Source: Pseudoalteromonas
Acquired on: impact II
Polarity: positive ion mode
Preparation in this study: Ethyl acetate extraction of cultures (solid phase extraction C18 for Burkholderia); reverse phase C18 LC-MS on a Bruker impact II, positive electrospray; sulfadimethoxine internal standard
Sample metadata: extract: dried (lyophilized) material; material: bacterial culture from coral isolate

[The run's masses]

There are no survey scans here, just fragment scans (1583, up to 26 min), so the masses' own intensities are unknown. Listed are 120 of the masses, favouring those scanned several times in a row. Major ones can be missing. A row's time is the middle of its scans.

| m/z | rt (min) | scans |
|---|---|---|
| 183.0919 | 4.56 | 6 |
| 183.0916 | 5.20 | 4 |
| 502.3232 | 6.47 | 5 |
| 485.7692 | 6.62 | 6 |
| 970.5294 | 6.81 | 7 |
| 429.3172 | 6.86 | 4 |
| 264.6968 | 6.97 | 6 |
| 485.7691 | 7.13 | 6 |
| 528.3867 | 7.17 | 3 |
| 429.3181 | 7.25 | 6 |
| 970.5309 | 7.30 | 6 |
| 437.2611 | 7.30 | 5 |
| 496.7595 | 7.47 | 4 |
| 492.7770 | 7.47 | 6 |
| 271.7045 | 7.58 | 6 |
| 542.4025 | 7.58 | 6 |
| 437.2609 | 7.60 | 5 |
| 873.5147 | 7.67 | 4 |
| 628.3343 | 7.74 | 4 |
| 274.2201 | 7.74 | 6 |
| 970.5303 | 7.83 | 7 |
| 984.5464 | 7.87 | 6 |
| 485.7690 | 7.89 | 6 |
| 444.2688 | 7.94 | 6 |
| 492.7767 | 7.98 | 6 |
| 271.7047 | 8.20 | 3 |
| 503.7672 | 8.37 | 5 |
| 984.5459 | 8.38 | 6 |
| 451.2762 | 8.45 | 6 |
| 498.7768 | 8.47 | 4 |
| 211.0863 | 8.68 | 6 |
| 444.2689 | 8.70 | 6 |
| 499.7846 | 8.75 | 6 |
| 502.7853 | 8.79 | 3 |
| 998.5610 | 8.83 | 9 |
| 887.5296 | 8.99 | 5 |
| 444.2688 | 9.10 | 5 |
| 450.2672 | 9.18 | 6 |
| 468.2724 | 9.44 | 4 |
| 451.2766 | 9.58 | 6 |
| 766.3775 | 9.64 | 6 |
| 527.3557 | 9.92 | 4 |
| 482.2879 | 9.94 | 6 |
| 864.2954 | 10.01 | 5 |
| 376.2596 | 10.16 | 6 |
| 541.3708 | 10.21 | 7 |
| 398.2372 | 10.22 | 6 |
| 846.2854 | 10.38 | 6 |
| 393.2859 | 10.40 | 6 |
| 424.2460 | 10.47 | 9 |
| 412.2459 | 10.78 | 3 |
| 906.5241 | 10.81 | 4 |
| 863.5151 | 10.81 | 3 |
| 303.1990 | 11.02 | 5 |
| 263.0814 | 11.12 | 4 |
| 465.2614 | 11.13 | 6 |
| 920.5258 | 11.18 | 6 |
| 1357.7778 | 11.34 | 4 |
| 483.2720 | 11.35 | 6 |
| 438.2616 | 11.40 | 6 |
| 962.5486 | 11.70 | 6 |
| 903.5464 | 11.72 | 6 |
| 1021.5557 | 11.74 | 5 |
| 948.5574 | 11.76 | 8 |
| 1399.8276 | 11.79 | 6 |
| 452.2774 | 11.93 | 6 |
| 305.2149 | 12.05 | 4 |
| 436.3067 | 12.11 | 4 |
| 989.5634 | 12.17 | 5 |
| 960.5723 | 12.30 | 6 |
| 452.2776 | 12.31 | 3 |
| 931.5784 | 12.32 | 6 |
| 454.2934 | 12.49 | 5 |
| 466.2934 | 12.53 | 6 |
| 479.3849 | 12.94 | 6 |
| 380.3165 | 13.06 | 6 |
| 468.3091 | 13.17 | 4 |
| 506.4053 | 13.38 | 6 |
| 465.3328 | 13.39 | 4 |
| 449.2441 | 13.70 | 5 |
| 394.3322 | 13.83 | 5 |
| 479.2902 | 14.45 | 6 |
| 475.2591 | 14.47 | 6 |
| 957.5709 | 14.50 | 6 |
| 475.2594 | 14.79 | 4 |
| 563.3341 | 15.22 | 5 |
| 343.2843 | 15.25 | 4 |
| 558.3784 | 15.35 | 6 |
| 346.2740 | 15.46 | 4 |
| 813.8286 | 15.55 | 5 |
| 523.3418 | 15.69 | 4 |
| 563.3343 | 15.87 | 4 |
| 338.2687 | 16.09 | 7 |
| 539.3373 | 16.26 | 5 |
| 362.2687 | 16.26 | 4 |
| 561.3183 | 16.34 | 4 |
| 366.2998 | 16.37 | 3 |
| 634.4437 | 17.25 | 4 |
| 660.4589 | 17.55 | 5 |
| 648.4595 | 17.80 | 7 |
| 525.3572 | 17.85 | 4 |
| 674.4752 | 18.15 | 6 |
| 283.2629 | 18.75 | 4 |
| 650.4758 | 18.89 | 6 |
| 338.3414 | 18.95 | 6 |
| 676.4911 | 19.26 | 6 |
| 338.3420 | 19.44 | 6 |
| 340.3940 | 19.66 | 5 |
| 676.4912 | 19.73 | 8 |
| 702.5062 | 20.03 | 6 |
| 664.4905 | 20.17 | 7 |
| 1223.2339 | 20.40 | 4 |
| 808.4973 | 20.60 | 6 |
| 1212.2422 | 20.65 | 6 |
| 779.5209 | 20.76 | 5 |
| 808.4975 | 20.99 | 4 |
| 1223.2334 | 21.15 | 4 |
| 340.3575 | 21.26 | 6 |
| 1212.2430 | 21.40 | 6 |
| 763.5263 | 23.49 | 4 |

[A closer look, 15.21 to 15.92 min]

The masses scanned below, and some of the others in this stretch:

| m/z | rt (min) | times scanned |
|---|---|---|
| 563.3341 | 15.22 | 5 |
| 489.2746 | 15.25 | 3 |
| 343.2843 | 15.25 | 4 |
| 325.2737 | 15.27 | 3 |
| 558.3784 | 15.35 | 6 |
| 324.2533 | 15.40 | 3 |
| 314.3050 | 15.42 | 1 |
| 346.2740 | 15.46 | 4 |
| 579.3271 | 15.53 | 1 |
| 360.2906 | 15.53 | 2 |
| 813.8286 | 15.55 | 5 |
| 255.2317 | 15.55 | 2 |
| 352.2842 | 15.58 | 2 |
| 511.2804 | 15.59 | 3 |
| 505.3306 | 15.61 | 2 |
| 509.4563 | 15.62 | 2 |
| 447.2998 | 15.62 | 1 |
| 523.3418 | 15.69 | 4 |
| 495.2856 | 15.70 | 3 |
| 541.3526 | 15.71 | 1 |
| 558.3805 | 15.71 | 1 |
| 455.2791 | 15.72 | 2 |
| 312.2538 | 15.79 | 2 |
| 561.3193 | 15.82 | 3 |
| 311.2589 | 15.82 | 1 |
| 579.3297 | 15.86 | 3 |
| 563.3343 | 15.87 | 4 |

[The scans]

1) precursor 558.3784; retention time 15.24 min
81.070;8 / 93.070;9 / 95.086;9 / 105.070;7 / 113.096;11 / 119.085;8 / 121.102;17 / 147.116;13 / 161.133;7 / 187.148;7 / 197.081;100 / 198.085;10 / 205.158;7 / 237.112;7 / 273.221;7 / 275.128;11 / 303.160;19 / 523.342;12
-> Ion C33H52NO6+, likely [M+NH4]+ of C33H48O6; structure open. (p = 0.84).
Assigned peaks: 81.070 C6H9+ | 93.070 C7H9+ | 95.086 C7H11+ | 105.070 C8H9+ | 113.096 C7H13O+ | 119.085 C9H11+ | 121.102 C9H13+ | 147.116 C11H15+ | 161.133 C12H17+ | 187.148 C14H19+ | 197.081 C10H13O4+ | 205.158 C14H21O+ | 237.112 C13H17O4+ | 273.221 C19H29O+ | 275.128 C16H19O4+ | 303.160 C18H23O4+ | 523.342 C33H47O5+ (loss of H2O + NH3)

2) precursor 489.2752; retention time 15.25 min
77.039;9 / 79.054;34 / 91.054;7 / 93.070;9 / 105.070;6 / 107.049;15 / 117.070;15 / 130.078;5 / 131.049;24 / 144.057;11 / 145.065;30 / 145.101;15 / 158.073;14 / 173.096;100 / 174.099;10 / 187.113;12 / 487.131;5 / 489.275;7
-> Low-mass fragments fit 145.101 C11H13+, 117.070 C9H9+, 107.049 C7H7O+, 105.070 C8H9+, 93.070 C7H9+, 91.054 C7H7+, 79.054 C6H7+, 77.039 C6H5+. Formula candidates: C30H37N2O4+ 0.14. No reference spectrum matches.

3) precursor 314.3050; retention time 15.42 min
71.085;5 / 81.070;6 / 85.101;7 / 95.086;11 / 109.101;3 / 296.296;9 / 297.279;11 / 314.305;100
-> [M+H]+ of C19H39NO2. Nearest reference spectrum Heptadecanoyl Ethanolamide, CCCCCCCCCCCCCCCCC(=O)NCCO; the fit is partial, so an isomer is as likely. Lipid shorthand: NAE 17:0. The spectrum does not place double bonds or branches. (Organonitrogen compounds).
Assigned peaks: 71.085 C5H11+ | 81.070 C6H9+ | 85.101 C6H13+ | 95.086 C7H11+ | 109.101 C8H13+ | 296.296 C19H38NO+ (loss of H2O) | 297.279 C19H37O2+ (loss of NH3) | 314.305 C19H40NO2+ (precursor)

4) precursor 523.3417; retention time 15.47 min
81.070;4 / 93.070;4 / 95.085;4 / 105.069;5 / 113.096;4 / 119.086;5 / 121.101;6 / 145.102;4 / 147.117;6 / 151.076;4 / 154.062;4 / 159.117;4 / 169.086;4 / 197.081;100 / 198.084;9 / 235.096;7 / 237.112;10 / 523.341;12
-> Tentative composition C33H47O5+. Another ion of the same compound would help confirm this. (p = 0.64).
Assigned peaks: 81.070 C6H9+ | 95.085 C7H11+ | 105.069 C8H9+ | 113.096 C7H13O+ | 119.086 C9H11+ | 121.101 C9H13+ | 147.117 C11H15+ | 197.081 C10H13O4+ | 235.096 C13H15O4+ | 237.112 C13H17O4+ | 523.341 C33H47O5+ (precursor)

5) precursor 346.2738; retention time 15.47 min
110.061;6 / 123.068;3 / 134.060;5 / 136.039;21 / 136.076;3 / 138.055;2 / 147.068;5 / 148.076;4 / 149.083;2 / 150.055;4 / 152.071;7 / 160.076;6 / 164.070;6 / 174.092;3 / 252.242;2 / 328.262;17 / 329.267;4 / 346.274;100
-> Ion C22H36NO2+, likely [M+H]+ of C22H35NO2; structure open. (p = 0.75).
Assigned peaks: 110.061 C6H8NO+ | 123.068 C7H9NO+• | 134.060 C8H8NO+ | 136.039 C7H6NO2+ | 136.076 C8H10NO+ | 138.055 C7H8NO2+ | 147.068 C9H9NO+• | 148.076 C9H10NO+ (loss of C13H26O) | 149.083 C9H11NO+• | 150.055 C8H8NO2+ (loss of C14H28) | 152.071 C8H10NO2+ (loss of C14H26) | 160.076 C10H10NO+ (loss of C12H26O) | 164.070 C9H10NO2+ (loss of C13H26) | 174.092 C11H12NO+ (loss of C11H24O) | 328.262 C22H34NO+ (loss of H2O) | 346.274 C22H36NO2+ (precursor)

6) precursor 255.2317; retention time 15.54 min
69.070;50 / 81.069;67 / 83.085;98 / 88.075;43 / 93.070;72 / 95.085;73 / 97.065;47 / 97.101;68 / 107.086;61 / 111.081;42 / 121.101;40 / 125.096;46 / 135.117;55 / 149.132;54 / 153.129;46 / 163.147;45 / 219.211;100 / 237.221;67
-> The ion is C16H31O2+. (p = 1.00). Class: Fatty Acyls.
Assigned peaks: 69.070 C5H9+ (loss of C11H22O2) | 81.069 C6H9+ (loss of C10H22O2) | 83.085 C6H11+ (loss of C10H20O2) | 93.070 C7H9+ | 95.085 C7H11+ (loss of C9H20O2) | 97.065 C6H9O+ (loss of C10H22O) | 97.101 C7H13+ (loss of C9H18O2) | 107.086 C8H11+ | 111.081 C7H11O+ (loss of C9H20O) | 121.101 C9H13+ | 125.096 C8H13O+ (loss of C8H18O) | 135.117 C10H15+ | 219.211 C16H27+ (loss of 2 H2O) | 237.221 C16H29O+ (loss of H2O)

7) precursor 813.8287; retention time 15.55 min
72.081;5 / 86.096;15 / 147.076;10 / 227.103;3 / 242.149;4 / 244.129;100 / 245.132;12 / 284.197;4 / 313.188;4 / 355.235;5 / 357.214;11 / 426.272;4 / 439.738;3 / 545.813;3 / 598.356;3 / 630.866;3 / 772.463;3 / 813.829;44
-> Low-mass fragments fit 147.076 C5H11N2O3+, 86.096 C5H12N+, 72.081 C4H10N+. Commonly read as 86.096 (leucine or isoleucine immonium), though other structures fit. Formula: undetermined. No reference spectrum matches.

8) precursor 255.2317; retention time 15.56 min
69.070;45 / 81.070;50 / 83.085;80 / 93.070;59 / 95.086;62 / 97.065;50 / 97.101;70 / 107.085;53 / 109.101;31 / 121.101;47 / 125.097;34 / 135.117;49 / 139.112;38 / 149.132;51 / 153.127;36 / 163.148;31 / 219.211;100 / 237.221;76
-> The ion is C16H31O2+. (p = 1.00).
Assigned peaks: 69.070 C5H9+ (loss of C11H22O2) | 81.070 C6H9+ (loss of C10H22O2) | 83.085 C6H11+ (loss of C10H20O2) | 93.070 C7H9+ | 95.086 C7H11+ (loss of C9H20O2) | 97.065 C6H9O+ (loss of C10H22O) | 97.101 C7H13+ (loss of C9H18O2) | 107.085 C8H11+ | 109.101 C8H13+ (loss of C8H18O2) | 121.101 C9H13+ | 125.097 C8H13O+ (loss of C8H18O) | 135.117 C10H15+ | 139.112 C9H15O+ (loss of C7H16O) | 153.127 C10H17O+ (loss of C6H14O) | 219.211 C16H27+ (loss of 2 H2O) | 237.221 C16H29O+ (loss of H2O)

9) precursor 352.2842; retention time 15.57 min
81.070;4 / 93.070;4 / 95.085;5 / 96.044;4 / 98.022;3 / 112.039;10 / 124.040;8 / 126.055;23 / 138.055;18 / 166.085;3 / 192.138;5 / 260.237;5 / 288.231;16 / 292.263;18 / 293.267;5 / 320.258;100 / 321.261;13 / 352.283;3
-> Ion C21H38NO3+, likely [M+H]+ of C21H37NO3; structure open. (p = 0.91).
Assigned peaks: 81.070 C6H9+ | 95.085 C7H11+ | 96.044 C5H6NO+ | 112.039 C5H6NO2+ | 124.040 C6H6NO2+ | 126.055 C6H8NO2+ | 138.055 C7H8NO2+ | 192.138 C12H18NO+ (loss of C9H20O2) | 260.237 C18H30N+ (loss of C3H8O3) | 288.231 C19H30NO+ | 292.263 C19H34NO+ (loss of C2H4O2) | 320.258 C20H34NO2+ (loss of CH4O) | 352.283 C21H38NO3+ (precursor)

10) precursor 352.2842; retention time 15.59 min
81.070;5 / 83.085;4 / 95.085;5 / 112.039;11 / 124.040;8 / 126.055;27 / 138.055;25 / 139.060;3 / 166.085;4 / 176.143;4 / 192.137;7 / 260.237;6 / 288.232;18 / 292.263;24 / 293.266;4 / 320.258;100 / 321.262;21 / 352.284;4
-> Ion C21H38NO3+, likely [M+H]+ of C21H37NO3; structure open. (p = 0.90).
Assigned peaks: 81.070 C6H9+ | 95.085 C7H11+ | 112.039 C5H6NO2+ | 124.040 C6H6NO2+ | 126.055 C6H8NO2+ | 138.055 C7H8NO2+ | 166.085 C9H12NO2+ (loss of C12H26O) | 260.237 C18H30N+ (loss of C3H8O3) | 288.232 C19H30NO+ | 292.263 C19H34NO+ (loss of C2H4O2) | 320.258 C20H34NO2+ (loss of CH4O) | 352.284 C21H38NO3+ (precursor)

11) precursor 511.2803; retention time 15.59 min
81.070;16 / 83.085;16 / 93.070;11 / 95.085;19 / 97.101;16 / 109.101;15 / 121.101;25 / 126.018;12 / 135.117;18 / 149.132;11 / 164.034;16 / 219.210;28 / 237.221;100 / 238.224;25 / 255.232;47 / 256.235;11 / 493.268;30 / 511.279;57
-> Tentative composition C29H39N2O6+. (p = 0.50).
Assigned peaks: 81.070 C6H9+ | 83.085 C6H11+ | 93.070 C7H9+ | 95.085 C7H11+ | 97.101 C7H13+ | 109.101 C8H13+ | 121.101 C9H13+ | 126.018 C5H4NO3+ | 135.117 C10H15+ | 149.132 C11H17+ | 164.034 C8H6NO3+ | 219.210 C16H27+ | 237.221 C16H29O+ | 255.232 C16H31O2+ | 493.268 C29H37N2O5+ (loss of H2O) | 511.279 C29H39N2O6+ (precursor)

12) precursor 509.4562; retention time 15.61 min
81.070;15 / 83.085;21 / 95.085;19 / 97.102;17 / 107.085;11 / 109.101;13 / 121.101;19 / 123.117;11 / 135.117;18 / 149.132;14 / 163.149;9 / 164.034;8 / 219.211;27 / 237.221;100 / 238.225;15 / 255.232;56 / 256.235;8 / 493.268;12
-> The ion is C32H61O4+. (p = 1.00).
Assigned peaks: 81.070 C6H9+ | 83.085 C6H11+ | 95.085 C7H11+ | 97.102 C7H13+ | 107.085 C8H11+ | 109.101 C8H13+ | 121.101 C9H13+ | 123.117 C9H15+ | 135.117 C10H15+ | 149.132 C11H17+ | 163.149 C12H19+ | 219.211 C16H27+ | 237.221 C16H29O+ | 255.232 C16H31O2+

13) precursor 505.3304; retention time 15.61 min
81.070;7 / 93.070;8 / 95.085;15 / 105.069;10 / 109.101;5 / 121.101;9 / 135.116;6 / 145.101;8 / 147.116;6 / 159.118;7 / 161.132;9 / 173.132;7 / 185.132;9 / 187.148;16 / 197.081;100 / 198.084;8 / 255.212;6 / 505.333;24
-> Low-mass fragments fit 173.132 C13H17+, 161.132 C12H17+, 145.101 C11H13+, 135.116 C10H15+, 121.101 C9H13+, 109.101 C8H13+, 105.069 C8H9+, 95.085 C7H11+, 93.070 C7H9+, 81.070 C6H9+. Formula: undetermined. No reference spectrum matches.

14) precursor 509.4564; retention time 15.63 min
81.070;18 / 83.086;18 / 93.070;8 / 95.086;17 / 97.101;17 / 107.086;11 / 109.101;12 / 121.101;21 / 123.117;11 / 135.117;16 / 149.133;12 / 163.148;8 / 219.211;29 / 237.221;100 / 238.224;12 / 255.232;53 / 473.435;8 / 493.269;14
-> The ion is C32H61O4+. (p = 0.99).
Assigned peaks: 81.070 C6H9+ | 83.086 C6H11+ | 93.070 C7H9+ | 95.086 C7H11+ | 97.101 C7H13+ | 107.086 C8H11+ | 109.101 C8H13+ | 121.101 C9H13+ | 123.117 C9H15+ | 135.117 C10H15+ | 149.133 C11H17+ | 163.148 C12H19+ | 219.211 C16H27+ | 237.221 C16H29O+ | 255.232 C16H31O2+ | 473.435 C32H57O2+ (loss of 2 H2O)

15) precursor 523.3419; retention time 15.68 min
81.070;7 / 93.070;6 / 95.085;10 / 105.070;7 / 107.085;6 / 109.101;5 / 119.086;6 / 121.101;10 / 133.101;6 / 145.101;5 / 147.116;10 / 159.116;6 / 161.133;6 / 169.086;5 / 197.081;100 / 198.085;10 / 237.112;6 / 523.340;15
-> Tentative composition C33H47O5+. Another ion of the same compound would help confirm this. (p = 0.78).
Assigned peaks: 81.070 C6H9+ | 93.070 C7H9+ | 95.085 C7H11+ | 105.070 C8H9+ | 107.085 C8H11+ | 109.101 C8H13+ | 119.086 C9H11+ | 121.101 C9H13+ | 133.101 C10H13+ | 145.101 C11H13+ | 147.116 C11H15+ | 159.116 C12H15+ | 161.133 C12H17+ | 169.086 C9H13O3+ | 197.081 C10H13O4+ | 237.112 C13H17O4+ | 523.340 C33H47O5+ (precursor)

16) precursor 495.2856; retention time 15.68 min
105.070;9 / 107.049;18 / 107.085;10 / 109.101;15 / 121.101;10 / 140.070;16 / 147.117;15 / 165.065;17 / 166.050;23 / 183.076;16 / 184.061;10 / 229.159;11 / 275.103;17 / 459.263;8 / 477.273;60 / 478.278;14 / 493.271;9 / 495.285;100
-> Ion C29H39N2O5+, likely [M+H]+ of C29H38N2O5; structure open. (p = 0.96).
Chance of each structure for C29H38N2O5 [M+H]+: Ikarugamycin epoxide, CCC1C(C)CC2C3CC4C=CC(O)=C5C(=O)NC(CCCNC(=O)C=CCC4C3C3OC3C12)C5=O 0.11 | Xanthobaccin C, CCC1CC2CC3C4CC=CC(=O)NCCCC5NC(=O)C(=C5O)C(=O)C=CC4CC(=O)C3C2C1C 0.06 | something else 0.83
Assigned peaks: 105.070 C8H9+ | 107.049 C7H7O+ | 107.085 C8H11+ | 109.101 C8H13+ | 121.101 C9H13+ | 140.070 C7H10NO2+ | 147.117 C11H15+ | 165.065 C8H9N2O2+ | 166.050 C8H8NO3+ | 183.076 C8H11N2O3+ | 184.061 C8H10NO4+ | 229.159 C16H21O+ | 275.103 C14H15N2O4+ | 459.263 C29H35N2O3+ (loss of 2 H2O) | 477.273 C29H37N2O4+ (loss of H2O) | 495.285 C29H39N2O5+ (precursor)

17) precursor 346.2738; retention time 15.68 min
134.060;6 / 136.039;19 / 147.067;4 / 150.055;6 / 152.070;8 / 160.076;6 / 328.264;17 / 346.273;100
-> Ion C22H36NO2+, likely [M+H]+ of C22H35NO2; structure open. (p = 0.75).
Assigned peaks: 134.060 C8H8NO+ | 136.039 C7H6NO2+ | 150.055 C8H8NO2+ (loss of C14H28) | 152.070 C8H10NO2+ (loss of C14H26) | 160.076 C10H10NO+ (loss of C12H26O) | 328.264 C22H34NO+ (loss of H2O) | 346.273 C22H36NO2+ (precursor)

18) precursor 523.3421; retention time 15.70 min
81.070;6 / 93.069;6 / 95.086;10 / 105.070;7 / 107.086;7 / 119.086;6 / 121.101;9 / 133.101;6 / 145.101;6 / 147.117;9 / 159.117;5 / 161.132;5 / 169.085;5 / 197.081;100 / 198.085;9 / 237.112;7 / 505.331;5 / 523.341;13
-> Tentative composition C33H47O5+. Another ion of the same compound would help confirm this. (p = 0.77).
Assigned peaks: 81.070 C6H9+ | 93.069 C7H9+ | 95.086 C7H11+ | 105.070 C8H9+ | 107.086 C8H11+ | 119.086 C9H11+ | 121.101 C9H13+ | 133.101 C10H13+ | 145.101 C11H13+ | 147.117 C11H15+ | 159.117 C12H15+ | 161.132 C12H17+ | 169.085 C9H13O3+ | 197.081 C10H13O4+ | 237.112 C13H17O4+ | 505.331 C33H45O4+ (loss of H2O) | 523.341 C33H47O5+ (precursor)

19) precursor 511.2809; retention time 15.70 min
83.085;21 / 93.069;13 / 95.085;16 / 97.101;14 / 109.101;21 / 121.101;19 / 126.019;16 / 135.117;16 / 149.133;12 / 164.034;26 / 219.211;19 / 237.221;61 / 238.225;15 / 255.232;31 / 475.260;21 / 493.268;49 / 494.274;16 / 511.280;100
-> Tentative composition C29H39N2O6+. (p = 0.50).
Assigned peaks: 83.085 C6H11+ | 93.069 C7H9+ | 95.085 C7H11+ | 97.101 C7H13+ | 109.101 C8H13+ | 121.101 C9H13+ | 126.019 C5H4NO3+ | 135.117 C10H15+ | 149.133 C11H17+ | 164.034 C8H6NO3+ | 219.211 C16H27+ | 237.221 C16H29O+ | 255.232 C16H31O2+ | 475.260 C29H35N2O4+ (loss of 2 H2O) | 493.268 C29H37N2O5+ (loss of H2O) | 511.280 C29H39N2O6+ (precursor)

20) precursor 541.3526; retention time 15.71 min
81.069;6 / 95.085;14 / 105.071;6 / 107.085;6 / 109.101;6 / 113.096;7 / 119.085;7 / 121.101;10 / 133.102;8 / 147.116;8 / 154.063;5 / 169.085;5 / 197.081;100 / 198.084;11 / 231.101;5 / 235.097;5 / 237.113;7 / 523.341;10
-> Ion C33H49O6+, likely [M+H]+ of C33H48O6; structure open. (p = 0.75).
Assigned peaks: 81.069 C6H9+ | 95.085 C7H11+ | 105.071 C8H9+ | 107.085 C8H11+ | 109.101 C8H13+ | 113.096 C7H13O+ | 119.085 C9H11+ | 121.101 C9H13+ | 133.102 C10H13+ | 147.116 C11H15+ | 169.085 C9H13O3+ | 197.081 C10H13O4+ | 231.101 C14H15O3+ | 235.097 C13H15O4+ | 237.113 C13H17O4+ | 523.341 C33H47O5+ (loss of H2O)

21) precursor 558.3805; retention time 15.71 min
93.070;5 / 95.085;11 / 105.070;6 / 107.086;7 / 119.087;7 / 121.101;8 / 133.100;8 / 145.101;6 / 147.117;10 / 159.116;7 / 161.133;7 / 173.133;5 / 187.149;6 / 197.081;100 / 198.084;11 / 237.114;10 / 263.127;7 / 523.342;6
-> Appears at about the same time as scan 20, and the two masses fit one molecule, C33H48O6, as [M+H]+ there and [M+NH4]+ here. So this ion is probably C33H52NO6+.
Assigned peaks: 93.070 C7H9+ | 95.085 C7H11+ | 105.070 C8H9+ | 107.086 C8H11+ | 121.101 C9H13+ | 133.100 C10H13+ | 145.101 C11H13+ | 147.117 C11H15+ | 159.116 C12H15+ | 161.133 C12H17+ | 173.133 C13H17+ | 197.081 C10H13O4+ | 263.127 C15H19O4+ | 523.342 C33H47O5+ (loss of H2O + NH3)

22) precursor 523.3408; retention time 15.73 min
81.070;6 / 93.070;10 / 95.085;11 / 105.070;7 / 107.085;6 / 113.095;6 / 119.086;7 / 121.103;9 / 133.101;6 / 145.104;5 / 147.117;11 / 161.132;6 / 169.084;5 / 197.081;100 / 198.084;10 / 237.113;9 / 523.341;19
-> Comes out with scan 20, and together they fit one molecule, C33H48O6, as [M+H]+ there and [M+H-H2O]+ here. So this ion is probably C33H47O5+.
Assigned peaks: 81.070 C6H9+ | 93.070 C7H9+ | 95.085 C7H11+ | 105.070 C8H9+ | 107.085 C8H11+ | 113.095 C7H13O+ | 119.086 C9H11+ | 133.101 C10H13+ | 147.117 C11H15+ | 161.132 C12H17+ | 197.081 C10H13O4+ | 237.113 C13H17O4+ | 523.341 C33H47O5+ (precursor)

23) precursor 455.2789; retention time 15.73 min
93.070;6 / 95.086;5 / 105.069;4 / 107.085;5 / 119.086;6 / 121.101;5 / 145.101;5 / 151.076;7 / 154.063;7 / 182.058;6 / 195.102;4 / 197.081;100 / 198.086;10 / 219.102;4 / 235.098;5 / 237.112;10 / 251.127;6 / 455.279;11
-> Low-mass fragments fit 151.076 C9H11O2+, 121.101 C9H13+, 119.086 C9H11+, 95.086 C7H11+, 93.070 C7H9+. Formula: undetermined. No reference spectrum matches.

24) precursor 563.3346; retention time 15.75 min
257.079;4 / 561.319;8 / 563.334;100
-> Tentative composition C33H48NaO6+.

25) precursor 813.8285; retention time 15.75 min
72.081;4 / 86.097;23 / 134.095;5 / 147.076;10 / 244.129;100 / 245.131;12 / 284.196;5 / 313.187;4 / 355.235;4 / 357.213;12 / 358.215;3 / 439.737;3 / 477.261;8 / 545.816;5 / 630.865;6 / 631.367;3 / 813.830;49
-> Low-mass fragments fit 147.076 C5H11N2O3+, 86.097 C5H12N+. Commonly read as 86.097 (leucine or isoleucine immonium), though other structures fit. Formula: undetermined. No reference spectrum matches.

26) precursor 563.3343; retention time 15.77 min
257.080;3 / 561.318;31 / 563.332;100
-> Tentative composition C33H48NaO6+.

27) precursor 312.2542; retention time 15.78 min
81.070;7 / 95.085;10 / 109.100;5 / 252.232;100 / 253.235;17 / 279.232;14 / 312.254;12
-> Tentative composition C18H34NO3+. (p = 0.57).
Assigned peaks: 81.070 C6H9+ | 95.085 C7H11+ | 109.100 C8H13+ | 252.232 C16H30NO+ (loss of C2H4O2) | 312.254 C18H34NO3+ (precursor)

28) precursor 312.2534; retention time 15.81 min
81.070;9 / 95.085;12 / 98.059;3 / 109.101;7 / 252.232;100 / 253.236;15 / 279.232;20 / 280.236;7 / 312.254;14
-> Tentative composition C18H34NO3+. (p = 0.57).
Assigned peaks: 81.070 C6H9+ | 95.085 C7H11+ | 109.101 C8H13+ | 252.232 C16H30NO+ (loss of C2H4O2) | 312.254 C18H34NO3+ (precursor)

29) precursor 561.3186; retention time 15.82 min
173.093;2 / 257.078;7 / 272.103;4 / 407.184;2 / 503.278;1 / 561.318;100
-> Ion C33H46NaO6+, likely [M+Na]+ of C33H46O6; structure open. (p = 0.98).
Assigned peaks: 173.093 C10H14NaO+ | 257.078 C13H14NaO4+ | 561.318 C33H46NaO6+ (precursor)

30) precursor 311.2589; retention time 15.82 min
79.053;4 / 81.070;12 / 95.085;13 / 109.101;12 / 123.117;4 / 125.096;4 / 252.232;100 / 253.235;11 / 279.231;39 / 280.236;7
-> Tentative composition C19H35O3+. A better scan would help confirm this. Much of the strong signal is not assigned to this ion.

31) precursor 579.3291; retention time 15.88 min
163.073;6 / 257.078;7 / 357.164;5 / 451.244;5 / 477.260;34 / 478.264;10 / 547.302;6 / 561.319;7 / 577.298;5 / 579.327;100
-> Ion C33H48NaO7+, likely [M+Na]+ of C33H48O7; structure open. (p = 0.94).
Assigned peaks: 163.073 C8H12NaO2+ | 257.078 C13H14NaO4+ | 477.260 C28H38NaO5+ (loss of C5H10O2) | 547.302 C32H44NaO6+ (loss of CH4O) | 561.319 C33H46NaO6+ (loss of H2O) | 579.327 C33H48NaO7+ (precursor)

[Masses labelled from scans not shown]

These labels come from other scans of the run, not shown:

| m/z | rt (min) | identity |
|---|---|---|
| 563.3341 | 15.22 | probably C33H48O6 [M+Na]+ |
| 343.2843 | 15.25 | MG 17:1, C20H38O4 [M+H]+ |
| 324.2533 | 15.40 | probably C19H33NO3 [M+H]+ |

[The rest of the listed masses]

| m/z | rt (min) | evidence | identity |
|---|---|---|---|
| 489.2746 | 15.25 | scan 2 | not assigned |
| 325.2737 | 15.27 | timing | probably [M+H-H2O]+ of the molecule that gives 343.2843 (MG 17:1) |
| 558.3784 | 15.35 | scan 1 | probably C33H48O6 [M+NH4]+ |
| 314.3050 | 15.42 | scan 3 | tentatively Heptadecanoyl Ethanolamide or an isomer, C19H39NO2 [M+H]+ |
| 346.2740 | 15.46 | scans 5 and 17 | probably C22H35NO2 [M+H]+ |
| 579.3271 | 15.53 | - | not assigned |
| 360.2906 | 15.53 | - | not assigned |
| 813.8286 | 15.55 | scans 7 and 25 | not assigned |
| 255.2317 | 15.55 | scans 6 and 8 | C16H31O2+ |
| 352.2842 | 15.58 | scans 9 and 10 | probably C21H37NO3 [M+H]+ |
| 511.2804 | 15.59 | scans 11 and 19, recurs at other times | tentatively C29H39N2O6+ (perhaps background, or a peak's tail) |
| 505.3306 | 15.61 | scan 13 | not assigned |
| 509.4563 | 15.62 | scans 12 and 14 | C32H61O4+ |
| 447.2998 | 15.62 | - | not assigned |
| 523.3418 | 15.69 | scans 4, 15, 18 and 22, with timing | probably [M+H-H2O]+ of the molecule that gives 541.3526 (C33H48O6) |
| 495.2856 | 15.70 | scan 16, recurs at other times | probably C29H38N2O5 [M+H]+ (perhaps background, or a peak's tail) |
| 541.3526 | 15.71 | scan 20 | probably C33H48O6 [M+H]+ |
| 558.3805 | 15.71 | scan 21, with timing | probably [M+NH4]+ of the molecule that gives 541.3526 (C33H48O6) |
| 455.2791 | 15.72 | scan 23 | not assigned |
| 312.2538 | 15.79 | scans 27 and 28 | tentatively C18H34NO3+ |
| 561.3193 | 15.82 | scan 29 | probably C33H46O6 [M+Na]+ |
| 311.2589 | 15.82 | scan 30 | tentatively C19H35O3+ (the spectrum may be mixed) |
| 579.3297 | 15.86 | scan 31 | probably C33H48O7 [M+Na]+ |
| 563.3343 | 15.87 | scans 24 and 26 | tentatively C33H48NaO6+ |

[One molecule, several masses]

- At 15.25 min, 2 masses probably come from one molecule, MG 17:1 (C20H38O4): 343.2843 [M+H]+ and 325.2737 [M+H-H2O]+.
- At 15.71 min, 3 masses probably come from one molecule, C33H48O6: 541.3526 [M+H]+, 558.3805 [M+NH4]+ and 523.3418 [M+H-H2O]+.